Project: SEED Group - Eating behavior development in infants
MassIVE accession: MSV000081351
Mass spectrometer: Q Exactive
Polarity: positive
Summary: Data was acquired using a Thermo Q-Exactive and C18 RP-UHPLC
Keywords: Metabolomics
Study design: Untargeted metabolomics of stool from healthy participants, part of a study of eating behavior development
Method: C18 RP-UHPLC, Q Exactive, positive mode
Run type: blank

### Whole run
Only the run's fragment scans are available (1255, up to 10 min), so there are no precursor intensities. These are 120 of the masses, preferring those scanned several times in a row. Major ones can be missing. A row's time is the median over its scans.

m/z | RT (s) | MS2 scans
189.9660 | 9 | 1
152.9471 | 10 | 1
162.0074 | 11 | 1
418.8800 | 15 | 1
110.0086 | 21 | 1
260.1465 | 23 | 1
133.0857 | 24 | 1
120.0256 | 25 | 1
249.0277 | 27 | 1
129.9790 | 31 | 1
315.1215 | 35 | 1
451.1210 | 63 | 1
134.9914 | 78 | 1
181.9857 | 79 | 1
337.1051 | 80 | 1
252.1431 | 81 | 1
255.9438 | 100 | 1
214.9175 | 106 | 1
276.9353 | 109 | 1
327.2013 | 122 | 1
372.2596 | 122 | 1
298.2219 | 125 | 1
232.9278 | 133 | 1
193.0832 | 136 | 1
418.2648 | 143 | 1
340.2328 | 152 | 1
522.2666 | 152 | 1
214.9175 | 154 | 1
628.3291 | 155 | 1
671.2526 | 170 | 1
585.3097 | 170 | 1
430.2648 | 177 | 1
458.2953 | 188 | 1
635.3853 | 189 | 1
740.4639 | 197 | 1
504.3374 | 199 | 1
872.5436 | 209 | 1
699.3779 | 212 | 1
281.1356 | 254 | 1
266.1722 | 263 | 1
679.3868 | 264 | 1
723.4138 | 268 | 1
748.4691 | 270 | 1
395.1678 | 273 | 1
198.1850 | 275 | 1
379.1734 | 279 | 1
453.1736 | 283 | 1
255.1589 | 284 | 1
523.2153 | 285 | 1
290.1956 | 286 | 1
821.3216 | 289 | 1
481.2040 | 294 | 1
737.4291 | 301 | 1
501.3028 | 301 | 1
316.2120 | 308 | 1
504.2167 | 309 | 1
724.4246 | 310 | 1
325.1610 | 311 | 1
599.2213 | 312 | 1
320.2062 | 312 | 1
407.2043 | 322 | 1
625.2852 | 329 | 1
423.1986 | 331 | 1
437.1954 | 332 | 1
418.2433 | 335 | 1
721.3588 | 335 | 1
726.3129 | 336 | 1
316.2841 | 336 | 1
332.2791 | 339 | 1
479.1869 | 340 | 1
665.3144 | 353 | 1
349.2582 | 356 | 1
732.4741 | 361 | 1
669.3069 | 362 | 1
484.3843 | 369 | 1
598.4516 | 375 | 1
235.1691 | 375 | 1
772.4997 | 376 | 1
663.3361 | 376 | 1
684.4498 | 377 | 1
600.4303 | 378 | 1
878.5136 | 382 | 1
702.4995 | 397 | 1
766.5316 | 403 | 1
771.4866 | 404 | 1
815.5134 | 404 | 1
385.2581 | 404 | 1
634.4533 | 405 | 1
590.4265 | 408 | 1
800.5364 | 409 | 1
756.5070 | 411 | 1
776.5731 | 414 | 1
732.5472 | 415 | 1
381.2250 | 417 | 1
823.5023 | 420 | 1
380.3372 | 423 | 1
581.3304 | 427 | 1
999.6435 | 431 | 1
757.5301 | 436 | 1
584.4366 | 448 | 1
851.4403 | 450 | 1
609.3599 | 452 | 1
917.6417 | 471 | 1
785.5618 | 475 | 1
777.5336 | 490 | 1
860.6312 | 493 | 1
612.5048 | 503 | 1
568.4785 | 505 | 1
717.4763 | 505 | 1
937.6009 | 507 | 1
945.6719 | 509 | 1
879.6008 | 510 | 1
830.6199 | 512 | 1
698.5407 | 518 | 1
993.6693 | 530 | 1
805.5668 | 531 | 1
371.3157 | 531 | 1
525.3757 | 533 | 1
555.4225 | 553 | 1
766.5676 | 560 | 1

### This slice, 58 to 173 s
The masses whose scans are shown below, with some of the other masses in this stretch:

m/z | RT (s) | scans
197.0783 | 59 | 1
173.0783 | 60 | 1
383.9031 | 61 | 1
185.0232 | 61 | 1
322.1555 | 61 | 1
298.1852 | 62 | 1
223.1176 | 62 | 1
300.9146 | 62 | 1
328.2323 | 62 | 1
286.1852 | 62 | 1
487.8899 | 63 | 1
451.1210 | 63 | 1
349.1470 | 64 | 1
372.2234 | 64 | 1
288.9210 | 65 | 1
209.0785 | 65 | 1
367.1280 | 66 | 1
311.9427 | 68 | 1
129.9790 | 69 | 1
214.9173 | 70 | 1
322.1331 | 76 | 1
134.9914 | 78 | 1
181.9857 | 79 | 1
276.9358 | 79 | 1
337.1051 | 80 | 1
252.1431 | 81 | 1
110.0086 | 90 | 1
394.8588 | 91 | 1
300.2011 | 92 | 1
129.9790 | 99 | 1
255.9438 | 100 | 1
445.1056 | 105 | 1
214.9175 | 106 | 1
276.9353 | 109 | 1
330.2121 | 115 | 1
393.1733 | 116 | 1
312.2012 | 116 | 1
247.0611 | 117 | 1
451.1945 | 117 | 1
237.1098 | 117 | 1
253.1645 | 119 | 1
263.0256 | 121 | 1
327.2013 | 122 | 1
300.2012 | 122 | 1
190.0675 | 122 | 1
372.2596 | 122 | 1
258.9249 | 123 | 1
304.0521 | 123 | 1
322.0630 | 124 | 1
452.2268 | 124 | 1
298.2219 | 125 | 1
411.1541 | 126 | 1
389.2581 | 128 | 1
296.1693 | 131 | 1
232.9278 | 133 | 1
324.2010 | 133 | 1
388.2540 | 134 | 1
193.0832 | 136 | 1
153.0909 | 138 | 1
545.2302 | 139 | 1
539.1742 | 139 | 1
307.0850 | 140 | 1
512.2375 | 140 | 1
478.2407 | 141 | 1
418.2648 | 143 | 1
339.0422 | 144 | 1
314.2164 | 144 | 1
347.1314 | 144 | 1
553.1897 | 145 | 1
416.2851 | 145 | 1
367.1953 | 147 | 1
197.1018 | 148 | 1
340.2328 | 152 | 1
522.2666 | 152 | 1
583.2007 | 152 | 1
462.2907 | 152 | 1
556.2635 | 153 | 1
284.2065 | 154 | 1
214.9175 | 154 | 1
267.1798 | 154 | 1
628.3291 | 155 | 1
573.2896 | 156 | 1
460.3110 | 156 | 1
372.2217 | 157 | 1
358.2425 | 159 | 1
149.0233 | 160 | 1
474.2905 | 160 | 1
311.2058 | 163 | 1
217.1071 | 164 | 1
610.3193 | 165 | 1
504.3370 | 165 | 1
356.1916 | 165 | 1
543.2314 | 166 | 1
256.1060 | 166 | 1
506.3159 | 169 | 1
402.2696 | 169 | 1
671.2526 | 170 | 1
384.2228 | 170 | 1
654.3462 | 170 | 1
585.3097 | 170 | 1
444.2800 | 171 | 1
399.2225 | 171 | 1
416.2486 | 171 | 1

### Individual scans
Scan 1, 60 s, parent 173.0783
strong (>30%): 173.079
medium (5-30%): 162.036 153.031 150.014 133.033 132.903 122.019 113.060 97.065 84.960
Best ion formula, uncertain: C6H14NaO4+. This ion alone may not settle the call. Much of the strong signal is not assigned to this ion.

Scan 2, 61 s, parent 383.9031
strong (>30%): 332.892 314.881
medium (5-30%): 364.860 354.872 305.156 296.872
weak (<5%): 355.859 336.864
Likely inorganic or metal-containing ion.

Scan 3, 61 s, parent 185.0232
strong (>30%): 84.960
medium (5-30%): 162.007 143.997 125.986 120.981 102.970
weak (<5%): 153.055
Probably not a sample metabolite as such: calcium adduct ion, CaC5H9N2O3+.

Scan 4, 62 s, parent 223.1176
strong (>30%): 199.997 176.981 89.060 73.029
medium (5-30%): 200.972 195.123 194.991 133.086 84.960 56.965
Likely 2-[2-[2-(2-hydroxyethoxy)ethoxy]ethoxy]ethyl formate, O=COCCOCCOCCOCCO (C9H18O6, [M+H]+).
Peak formulas, by exact mass:
195.123 = C8H19O5+ (CO lost)
89.060 = C4H9O2+
73.029 = C3H5O2+
Possible structures for C9H18O6 [M+H]+ (probability):
2-[2-[2-(2-hydroxyethoxy)ethoxy]ethoxy]ethyl formate, O=COCCOCCOCCOCCO: 70%
none of these: 30%

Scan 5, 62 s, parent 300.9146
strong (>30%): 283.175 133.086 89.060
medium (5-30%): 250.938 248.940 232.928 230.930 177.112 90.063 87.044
Likely inorganic or metal-containing ion.

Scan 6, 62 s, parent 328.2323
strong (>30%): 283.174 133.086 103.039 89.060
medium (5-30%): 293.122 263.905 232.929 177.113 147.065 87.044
Likely formula C14H30O7 ([M+NH4]+, ion C14H34NO7+). Class: Organooxygen compounds.
Peak formulas, by exact mass:
283.174 = C12H27O7+ (C2H7N lost)
147.065 = C6H11O4+
103.039 = C4H7O3+
89.060 = C4H9O2+
87.044 = C4H7O2+
Possible structures for C14H30O7 [M+NH4]+ (probability):
CCOCCOCCOCCOCCOCCOCCO: 38%
CCC(O)COCCOCCOCCOCCOCCO: 4%
none of these: 58%

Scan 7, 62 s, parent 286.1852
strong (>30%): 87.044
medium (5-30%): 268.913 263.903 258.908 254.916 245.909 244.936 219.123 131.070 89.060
Likely formula C11H24O7 ([M+NH4]+, ion C11H28NO7+). This scan alone may not settle the call.
Peak formulas, by exact mass:
219.123 = C10H19O5+
131.070 = C6H11O3+
89.060 = C4H9O2+
87.044 = C4H7O2+

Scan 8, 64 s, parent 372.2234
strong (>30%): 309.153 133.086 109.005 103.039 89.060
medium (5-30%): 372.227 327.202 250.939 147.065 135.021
Best ion formula, uncertain: C15H34NO9+. This ion alone may not settle the call.
Peak formulas, by exact mass:
372.227 = precursor
327.202 = C14H31O8+ (CH3NO lost)
309.153 = C13H25O8+
147.065 = C6H11O4+
103.039 = C4H7O3+
89.060 = C4H9O2+

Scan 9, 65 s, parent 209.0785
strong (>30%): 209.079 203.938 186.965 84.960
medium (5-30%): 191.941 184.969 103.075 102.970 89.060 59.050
Best ion formula, uncertain: C9H14NaO4+. This spectrum alone may not be enough to confirm it. Much of the strong signal is not assigned to this ion.

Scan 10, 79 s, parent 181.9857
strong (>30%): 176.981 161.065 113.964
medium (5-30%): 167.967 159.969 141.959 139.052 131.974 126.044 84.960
Likely inorganic or metal-containing ion.

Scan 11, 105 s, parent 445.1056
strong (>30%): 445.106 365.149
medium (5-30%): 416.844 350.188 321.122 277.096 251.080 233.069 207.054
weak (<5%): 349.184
Neutral losses: SO3 to 365.149. Formula candidates: C21H21N2O7S+ 0.30.

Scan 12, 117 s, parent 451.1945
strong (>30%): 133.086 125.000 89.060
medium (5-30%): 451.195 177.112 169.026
Likely formula C16H35O12P ([M+H]+, ion C16H36O12P+). Class: Organic phosphoric acids and derivatives.
Peak formulas, by exact mass:
451.195 = precursor
169.026 = C4H10O5P+
125.000 = C2H6O4P+
89.060 = C4H9O2+
Possible structures for C16H35O12P [M+H]+ (probability):
O=P(O)(O)OCCOCCOCCOCCOCCOCCOCCOCCO (in silico): 10%
O=P(O)(OCCOCCOCCOCCO)OCCOCCOCCOCCO (in silico): 6%
none of these: 84%

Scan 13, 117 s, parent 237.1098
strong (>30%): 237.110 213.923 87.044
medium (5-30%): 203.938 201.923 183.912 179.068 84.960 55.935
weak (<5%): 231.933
Composition C11H18NaO4+; not identified further. This ion alone may not settle the call.
Peak formulas, by exact mass:
237.110 = precursor
179.068 = C8H12NaO3+ (C3H6O lost)
87.044 = C4H7O2+

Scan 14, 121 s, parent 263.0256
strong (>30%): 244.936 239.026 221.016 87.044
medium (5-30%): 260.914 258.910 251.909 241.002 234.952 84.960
Neutral losses: C2H2O to 221.016.

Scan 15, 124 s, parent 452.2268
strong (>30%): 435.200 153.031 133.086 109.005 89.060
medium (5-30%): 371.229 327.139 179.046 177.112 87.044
Neutral losses: NH3 to 435.200. Small ions: 89.060 C4H9O2+, 87.044 C4H7O2+. Commonly read as 89.060 (polyethylene glycol unit), though other structures fit. Formula candidates: C21H35NNaO8+ 0.13.

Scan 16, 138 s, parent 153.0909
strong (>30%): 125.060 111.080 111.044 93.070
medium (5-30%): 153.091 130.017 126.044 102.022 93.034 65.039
Composition C9H13O2+; not identified further.
Peak formulas, by exact mass:
153.091 = precursor
125.060 = C7H9O2+ (C2H4 lost)
111.080 = C7H11O+ (C2H2O lost)
111.044 = C6H7O2+ (C3H6 lost)
93.070 = C7H9+ (C2H4O2 lost)
93.034 = C6H5O+ (C3H8O lost)
65.039 = C5H5+ (C4H8O2 lost)

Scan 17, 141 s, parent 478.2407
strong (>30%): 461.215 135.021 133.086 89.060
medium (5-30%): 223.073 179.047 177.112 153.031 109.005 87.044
Best ion formula, uncertain: C20H36N3O10+. This scan alone may not settle the call.
Peak formulas, by exact mass:
461.215 = C20H33N2O10+ (NH3 lost)
89.060 = C4H9O2+
87.044 = C4H7O2+

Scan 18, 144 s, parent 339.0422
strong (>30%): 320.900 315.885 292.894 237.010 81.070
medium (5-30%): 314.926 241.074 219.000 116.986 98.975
Small ions: 81.070 C6H9+.

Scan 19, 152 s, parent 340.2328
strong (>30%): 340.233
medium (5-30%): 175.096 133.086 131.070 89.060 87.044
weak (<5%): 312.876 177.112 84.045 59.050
Best ion formula, uncertain: C15H34NO7+. This ion alone may not settle the call.
Peak formulas, by exact mass:
340.233 = precursor
175.096 = C8H15O4+
131.070 = C6H11O3+
89.060 = C4H9O2+
87.044 = C4H7O2+
84.045 = C4H6NO+
59.050 = C3H7O+

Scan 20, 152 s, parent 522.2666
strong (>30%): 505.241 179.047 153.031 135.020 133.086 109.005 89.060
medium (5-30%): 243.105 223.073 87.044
Neutral losses: NH3 to 505.241. Small ions: 89.060 C4H9O2+, 87.044 C4H7O2+. Commonly read as 89.060 (polyethylene glycol unit), though other structures fit. Formula candidates: C25H41NNaO9+ 0.38.

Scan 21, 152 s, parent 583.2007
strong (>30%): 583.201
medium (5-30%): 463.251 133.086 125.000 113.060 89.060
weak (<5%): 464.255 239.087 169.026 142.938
Small ions: 113.060 C6H9O2+, 89.060 C4H9O2+. Commonly read as 89.060 (polyethylene glycol unit), though other structures fit.

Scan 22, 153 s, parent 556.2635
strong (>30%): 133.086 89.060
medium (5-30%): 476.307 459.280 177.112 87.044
Tentatively O=S(=O)(O)OCCOCCOCCOCCOCCOCCOCCOCCOCCOCCO (C20H42O14S, [M+NH4]+). Class: Organic sulfuric acids and derivatives.
Peak formulas, by exact mass:
459.280 = C20H43O11+ (H3NO3S lost)
89.060 = C4H9O2+
87.044 = C4H7O2+
Possible structures for C20H42O14S [M+NH4]+ (probability):
O=S(=O)(O)OCCOCCOCCOCCOCCOCCOCCOCCOCCOCCO: 65%
none of these: 35%

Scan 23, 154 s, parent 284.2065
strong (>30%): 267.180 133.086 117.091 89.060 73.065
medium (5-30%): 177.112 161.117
Tentatively 3,6,9,12,15-Pentaoxaheptadecan-1-ol, CCOCCOCCOCCOCCOCCO (C12H26O6, [M+NH4]+). Class: Organooxygen compounds.
Peak formulas, by exact mass:
267.180 = C12H27O6+ (NH3 lost)
117.091 = C6H13O2+
89.060 = C4H9O2+
73.065 = C4H9O+
Possible structures for C12H26O6 [M+NH4]+ (probability):
3,6,9,12,15-Pentaoxaheptadecan-1-ol, CCOCCOCCOCCOCCOCCO: 62%
none of these: 38%

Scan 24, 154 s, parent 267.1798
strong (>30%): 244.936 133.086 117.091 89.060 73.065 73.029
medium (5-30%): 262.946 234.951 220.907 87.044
Appears at about the same time as scan 23, and together they fit one molecule, C12H26O6, as [M+NH4]+ there and [M+H]+ here. That would make the ion C12H27O6+.
Peak formulas, by exact mass:
117.091 = C6H13O2+
89.060 = C4H9O2+
87.044 = C4H7O2+
73.065 = C4H9O+
73.029 = C3H5O2+

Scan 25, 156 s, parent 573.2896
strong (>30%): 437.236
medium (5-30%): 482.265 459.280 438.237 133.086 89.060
Best ion formula, uncertain: C20H49N2O14S+. This ion alone may not settle the call.

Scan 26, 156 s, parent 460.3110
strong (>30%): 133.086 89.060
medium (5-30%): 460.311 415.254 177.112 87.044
Likely formula C20H42O10 ([M+NH4]+, ion C20H46NO10+). Class: Organooxygen compounds.
Peak formulas, by exact mass:
460.311 = precursor
415.254 = C18H39O10+ (C2H7N lost)
89.060 = C4H9O2+
87.044 = C4H7O2+
Possible structures for C20H42O10 [M+NH4]+ (probability):
PEG-10EO, CCOCCOCCOCCOCCOCCOCCOCCOCCOCCO: 51%
none of these: 49%

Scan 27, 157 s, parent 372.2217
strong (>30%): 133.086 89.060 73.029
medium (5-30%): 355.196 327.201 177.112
Likely formula C15H30O9 ([M+NH4]+, ion C15H34NO9+). Class: Carboxylic acids and derivatives.
Peak formulas, by exact mass:
355.196 = C15H31O9+ (NH3 lost)
327.201 = C14H31O8+ (CH3NO lost)
89.060 = C4H9O2+
73.029 = C3H5O2+
Possible structures for C15H30O9 [M+NH4]+ (probability):
O=COCCOCCOCCOCCOCCOCCOCCO (in silico): 22%
O=C(O)CCOCCOCCOCCOCCOCCOCCO: 5%
none of these: 73%

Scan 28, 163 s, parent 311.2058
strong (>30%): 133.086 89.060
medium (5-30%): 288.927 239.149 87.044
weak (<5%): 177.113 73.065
Composition C14H31O7+; not identified further. This ion alone may not settle the call.
Peak formulas, by exact mass:
239.149 = C10H23O6+ (C4H8O lost)
89.060 = C4H9O2+
87.044 = C4H7O2+
73.065 = C4H9O+

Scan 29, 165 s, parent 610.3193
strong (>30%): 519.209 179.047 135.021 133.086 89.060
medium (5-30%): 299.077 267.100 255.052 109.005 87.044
Best ion formula, uncertain: C27H44N7O9+. This ion alone may not settle the call.
Peak formulas, by exact mass:
255.052 = C12H7N4O3+
89.060 = C4H9O2+
87.044 = C4H7O2+

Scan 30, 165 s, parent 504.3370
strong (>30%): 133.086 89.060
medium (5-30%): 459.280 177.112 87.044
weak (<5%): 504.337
Tentatively CCOCCOCCOCCOCCOCCOCCOCCOCCOCCOCCO (C22H46O11, [M+NH4]+). Class: Organooxygen compounds.
Peak formulas, by exact mass:
504.337 = precursor
459.280 = C20H43O11+ (C2H7N lost)
89.060 = C4H9O2+
87.044 = C4H7O2+
Possible structures for C22H46O11 [M+NH4]+ (probability):
CCOCCOCCOCCOCCOCCOCCOCCOCCOCCOCCO: 64%
OCCOCCOCCOCCOCCCCOCCOCCOCCOCCOCCO: 3%
none of these: 33%

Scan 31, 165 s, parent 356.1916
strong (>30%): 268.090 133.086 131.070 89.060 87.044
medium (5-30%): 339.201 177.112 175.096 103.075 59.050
Likely formula C14H26O9 ([M+NH4]+, ion C14H30NO9+).
Peak formulas, by exact mass:
175.096 = C8H15O4+
131.070 = C6H11O3+
103.075 = C5H11O2+
89.060 = C4H9O2+
87.044 = C4H7O2+
59.050 = C3H7O+

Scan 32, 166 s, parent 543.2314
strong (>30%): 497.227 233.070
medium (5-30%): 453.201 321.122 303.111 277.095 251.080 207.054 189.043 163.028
Best ion formula, uncertain: C26H36N2NaO9+. This ion alone may not settle the call.
Peak formulas, by exact mass:
497.227 = C25H34N2NaO7+ (CH2O2 lost)
321.122 = C17H18N2NaO3+
303.111 = C17H16N2NaO2+
277.095 = C15H14N2NaO2+
251.080 = C13H12N2NaO2+
233.070 = C13H10N2NaO+
189.043 = C11H6N2Na+

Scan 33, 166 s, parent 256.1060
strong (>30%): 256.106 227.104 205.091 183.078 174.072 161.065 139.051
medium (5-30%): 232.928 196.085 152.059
Neutral losses: C2H4O2 to 196.085.

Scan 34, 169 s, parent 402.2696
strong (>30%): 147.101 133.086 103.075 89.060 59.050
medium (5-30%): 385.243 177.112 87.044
Likely COCCOCCOCCOCCOCCOCCOCCOCCO (C17H36O9, [M+NH4]+). Class: Organooxygen compounds.
Peak formulas, by exact mass:
385.243 = C17H37O9+ (NH3 lost)
147.101 = C7H15O3+
103.075 = C5H11O2+
89.060 = C4H9O2+
87.044 = C4H7O2+
59.050 = C3H7O+
Possible structures for C17H36O9 [M+NH4]+ (probability):
COCCOCCOCCOCCOCCOCCOCCOCCO: 76%
none of these: 24%

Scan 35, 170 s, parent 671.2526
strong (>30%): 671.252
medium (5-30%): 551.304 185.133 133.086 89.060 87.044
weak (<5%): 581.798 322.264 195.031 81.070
Best ion formula, uncertain: C27H44KN4O13+. This ion alone may not settle the call.
Peak formulas, by exact mass:
671.252 = precursor
185.133 = C14H17+
89.060 = C4H9O2+
87.044 = C4H7O2+
81.070 = C6H9+

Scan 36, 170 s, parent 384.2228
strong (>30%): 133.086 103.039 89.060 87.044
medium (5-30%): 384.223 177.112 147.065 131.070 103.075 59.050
Likely formula C16H30O9 ([M+NH4]+, ion C16H34NO9+).
Peak formulas, by exact mass:
384.223 = precursor
147.065 = C6H11O4+
131.070 = C6H11O3+
103.075 = C5H11O2+
103.039 = C4H7O3+
89.060 = C4H9O2+
87.044 = C4H7O2+
59.050 = C3H7O+
Possible structures for C16H30O9 [M+NH4]+ (probability):
O=C1COCCOCCOCCOCCOCCOCCOCCO1 (in silico): 19%
none of these: 81%

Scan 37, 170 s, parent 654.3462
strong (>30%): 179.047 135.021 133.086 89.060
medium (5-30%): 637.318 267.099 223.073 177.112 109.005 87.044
Small ions: 89.060 C4H9O2+, 87.044 C4H7O2+. Commonly read as 89.060 (polyethylene glycol unit), though other structures fit. Formula candidates: C31H53NNaO12+ 0.16.

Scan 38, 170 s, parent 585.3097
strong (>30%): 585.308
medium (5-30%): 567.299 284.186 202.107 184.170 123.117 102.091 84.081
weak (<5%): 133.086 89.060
Neutral losses: H2O to 567.299. Small ions: 123.117 C9H15+, 89.060 C4H9O2+, 84.081 C5H10N+. Commonly read as 89.060 (polyethylene glycol unit), 84.081 (lysine or pipecolate immonium), though other structures fit.

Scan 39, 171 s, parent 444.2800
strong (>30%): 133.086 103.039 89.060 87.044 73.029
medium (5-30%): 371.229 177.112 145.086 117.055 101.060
Best ion formula, uncertain: C19H42NO10+.
Peak formulas, by exact mass:
371.229 = C16H35O9+ (C3H7NO lost)
145.086 = C7H13O3+
117.055 = C5H9O3+
103.039 = C4H7O3+
101.060 = C5H9O2+
89.060 = C4H9O2+
87.044 = C4H7O2+
73.029 = C3H5O2+
Possible structures for C19H38O10 [M+NH4]+ (probability):
CCOC(=O)CCOCCOCCOCCOCCOCCOCCOCCO: 45%
none of these: 55%

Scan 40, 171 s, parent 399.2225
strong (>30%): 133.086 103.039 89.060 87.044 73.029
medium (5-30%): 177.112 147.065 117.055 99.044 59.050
Likely formula C17H34O10 ([M+H]+, ion C17H35O10+). Class: Carboxylic acids and derivatives.
Peak formulas, by exact mass:
147.065 = C6H11O4+
117.055 = C5H9O3+
103.039 = C4H7O3+
99.044 = C5H7O2+
89.060 = C4H9O2+
87.044 = C4H7O2+
73.029 = C3H5O2+
59.050 = C3H7O+
Possible structures for C17H34O10 [M+H]+ (probability):
O=C(O)CCOCCOCCOCCOCCOCCOCCOCCO: 17%
COC(=O)COCCOCCOCCOCCOCCOCCOCCO: 13%
O=COCCOCCOCCOCCOCCOCCOCCOCCO (in silico): 12%
none of these: 58%

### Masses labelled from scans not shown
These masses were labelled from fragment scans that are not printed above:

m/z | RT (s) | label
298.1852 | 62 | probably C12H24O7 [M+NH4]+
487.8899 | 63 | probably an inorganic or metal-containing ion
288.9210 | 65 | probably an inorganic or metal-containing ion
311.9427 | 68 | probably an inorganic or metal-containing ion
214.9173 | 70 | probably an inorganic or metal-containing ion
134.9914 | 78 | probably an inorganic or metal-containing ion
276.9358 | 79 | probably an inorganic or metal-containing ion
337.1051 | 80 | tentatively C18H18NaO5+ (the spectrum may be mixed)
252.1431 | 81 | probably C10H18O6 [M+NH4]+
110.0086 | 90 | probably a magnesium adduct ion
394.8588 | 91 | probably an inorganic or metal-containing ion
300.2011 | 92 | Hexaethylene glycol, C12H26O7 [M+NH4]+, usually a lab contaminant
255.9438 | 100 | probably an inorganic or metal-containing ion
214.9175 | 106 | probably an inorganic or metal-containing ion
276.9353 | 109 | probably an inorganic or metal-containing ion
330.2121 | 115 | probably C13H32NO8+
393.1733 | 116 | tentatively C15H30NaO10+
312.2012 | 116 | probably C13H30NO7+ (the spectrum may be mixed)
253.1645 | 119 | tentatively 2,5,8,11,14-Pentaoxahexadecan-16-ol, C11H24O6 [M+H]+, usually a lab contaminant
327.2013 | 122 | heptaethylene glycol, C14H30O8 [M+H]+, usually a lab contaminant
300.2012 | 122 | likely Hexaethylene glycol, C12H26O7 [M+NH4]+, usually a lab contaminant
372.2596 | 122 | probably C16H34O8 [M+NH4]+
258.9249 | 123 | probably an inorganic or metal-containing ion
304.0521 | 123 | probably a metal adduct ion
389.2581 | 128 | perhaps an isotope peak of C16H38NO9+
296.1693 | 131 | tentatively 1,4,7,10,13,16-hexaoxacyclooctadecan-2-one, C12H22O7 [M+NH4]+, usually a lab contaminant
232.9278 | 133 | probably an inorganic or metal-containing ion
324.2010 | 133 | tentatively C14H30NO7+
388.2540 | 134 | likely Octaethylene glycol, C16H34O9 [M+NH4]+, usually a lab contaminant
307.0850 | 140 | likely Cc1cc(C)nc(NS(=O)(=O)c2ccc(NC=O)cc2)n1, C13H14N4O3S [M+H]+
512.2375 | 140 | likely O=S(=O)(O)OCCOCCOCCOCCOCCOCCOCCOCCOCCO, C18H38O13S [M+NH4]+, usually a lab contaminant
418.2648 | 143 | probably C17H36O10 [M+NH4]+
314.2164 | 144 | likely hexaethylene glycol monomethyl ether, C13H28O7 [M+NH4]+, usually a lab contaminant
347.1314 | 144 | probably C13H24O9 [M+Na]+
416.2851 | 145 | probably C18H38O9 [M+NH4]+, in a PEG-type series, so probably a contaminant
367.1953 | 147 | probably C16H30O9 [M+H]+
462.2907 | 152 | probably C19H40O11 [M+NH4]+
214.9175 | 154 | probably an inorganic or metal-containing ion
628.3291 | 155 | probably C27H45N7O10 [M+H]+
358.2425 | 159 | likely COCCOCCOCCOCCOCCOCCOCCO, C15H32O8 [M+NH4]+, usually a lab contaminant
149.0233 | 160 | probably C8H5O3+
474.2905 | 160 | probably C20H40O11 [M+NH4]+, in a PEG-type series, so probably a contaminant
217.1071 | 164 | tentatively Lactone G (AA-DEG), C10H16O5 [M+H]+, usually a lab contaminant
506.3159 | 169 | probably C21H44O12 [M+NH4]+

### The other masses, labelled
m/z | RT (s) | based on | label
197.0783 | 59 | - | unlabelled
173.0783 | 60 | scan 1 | tentatively C6H14NaO4+ (the spectrum may be mixed)
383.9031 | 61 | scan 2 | probably an inorganic or metal-containing ion
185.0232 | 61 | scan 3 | probably a calcium adduct ion
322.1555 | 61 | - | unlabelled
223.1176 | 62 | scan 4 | likely 2-[2-[2-(2-hydroxyethoxy)ethoxy]ethoxy]ethyl formate, C9H18O6 [M+H]+, usually a lab contaminant
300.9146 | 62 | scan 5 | probably an inorganic or metal-containing ion
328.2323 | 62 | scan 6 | probably C14H30O7 [M+NH4]+
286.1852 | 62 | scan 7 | probably C11H24O7 [M+NH4]+
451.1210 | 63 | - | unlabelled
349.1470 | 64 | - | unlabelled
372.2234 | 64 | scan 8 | tentatively C15H34NO9+
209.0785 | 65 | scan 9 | tentatively C9H14NaO4+ (the spectrum may be mixed)
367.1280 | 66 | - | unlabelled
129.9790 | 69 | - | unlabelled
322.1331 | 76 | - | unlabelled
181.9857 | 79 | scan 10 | probably an inorganic or metal-containing ion
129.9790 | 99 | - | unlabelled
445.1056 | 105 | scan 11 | unlabelled
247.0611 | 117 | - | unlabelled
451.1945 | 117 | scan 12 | probably C16H35O12P [M+H]+
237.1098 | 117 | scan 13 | probably C11H18NaO4+
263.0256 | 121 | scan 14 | unlabelled
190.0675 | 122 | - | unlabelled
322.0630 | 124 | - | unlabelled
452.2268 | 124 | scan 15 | unlabelled
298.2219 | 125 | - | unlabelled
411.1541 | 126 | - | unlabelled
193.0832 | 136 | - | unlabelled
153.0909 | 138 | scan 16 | C9H13O2+
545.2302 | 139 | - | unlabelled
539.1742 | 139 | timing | probably [M+2Na-H]+ of the molecule that gives 512.2375 (likely O=S(=O)(O)OCCOCCOCCOCCOCCOCCOCCOCCOCCO), usually a lab contaminant
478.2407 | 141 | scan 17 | tentatively C20H36N3O10+
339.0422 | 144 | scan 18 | unlabelled
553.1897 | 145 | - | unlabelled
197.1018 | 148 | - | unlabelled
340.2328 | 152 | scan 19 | tentatively C15H34NO7+
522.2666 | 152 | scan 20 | unlabelled
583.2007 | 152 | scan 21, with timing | probably [M+2Na-H]+ of the molecule that gives 556.2635 (tentatively O=S(=O)(O)OCCOCCOCCOCCOCCOCCOCCOCCOCCOCCO), usually a lab contaminant
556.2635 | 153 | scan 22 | tentatively O=S(=O)(O)OCCOCCOCCOCCOCCOCCOCCOCCOCCOCCO, C20H42O14S [M+NH4]+, usually a lab contaminant
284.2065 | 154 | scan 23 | tentatively 3,6,9,12,15-Pentaoxaheptadecan-1-ol, C12H26O6 [M+NH4]+, usually a lab contaminant
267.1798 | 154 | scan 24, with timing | probably [M+H]+ of the molecule that gives 284.2065 (tentatively 3,6,9,12,15-Pentaoxaheptadecan-1-ol), usually a lab contaminant
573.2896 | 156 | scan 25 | tentatively C20H49N2O14S+
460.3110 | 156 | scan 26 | probably C20H42O10 [M+NH4]+, in a PEG-type series, so probably a contaminant
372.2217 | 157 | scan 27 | probably C15H30O9 [M+NH4]+
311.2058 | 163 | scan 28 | probably C14H31O7+
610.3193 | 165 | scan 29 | tentatively C27H44N7O9+
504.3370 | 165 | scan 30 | tentatively CCOCCOCCOCCOCCOCCOCCOCCOCCOCCOCCO, C22H46O11 [M+NH4]+, usually a lab contaminant
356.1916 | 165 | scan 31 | probably C14H26O9 [M+NH4]+
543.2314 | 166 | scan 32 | tentatively C26H36N2NaO9+
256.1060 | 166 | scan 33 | unlabelled
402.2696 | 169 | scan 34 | likely COCCOCCOCCOCCOCCOCCOCCOCCO, C17H36O9 [M+NH4]+, usually a lab contaminant
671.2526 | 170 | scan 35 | tentatively C27H44KN4O13+
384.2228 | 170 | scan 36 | probably C16H30O9 [M+NH4]+
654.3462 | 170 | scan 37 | unlabelled
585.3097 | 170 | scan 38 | unlabelled
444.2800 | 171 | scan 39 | tentatively C19H42NO10+
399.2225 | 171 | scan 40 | probably C17H34O10 [M+H]+
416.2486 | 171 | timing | probably [M+NH4]+ of the molecule that gives 399.2225 (C17H34O10)

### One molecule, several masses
- At 140 s, 2 masses probably come from one molecule, likely O=S(=O)(O)OCCOCCOCCOCCOCCOCCOCCOCCOCCO (C18H38O13S), usually a lab contaminant: 512.2375 [M+NH4]+ and 539.1742 [M+2Na-H]+.
- At 153 s, 2 masses probably come from one molecule, tentatively O=S(=O)(O)OCCOCCOCCOCCOCCOCCOCCOCCOCCOCCO (C20H42O14S), usually a lab contaminant: 556.2635 [M+NH4]+ and 583.2007 [M+2Na-H]+.
- At 154 s, 2 masses probably come from one molecule, tentatively 3,6,9,12,15-Pentaoxaheptadecan-1-ol (C12H26O6), usually a lab contaminant: 284.2065 [M+NH4]+ and 267.1798 [M+H]+.
- At 171 s, 2 masses probably come from one molecule, C17H34O10: 399.2225 [M+H]+ and 416.2486 [M+NH4]+.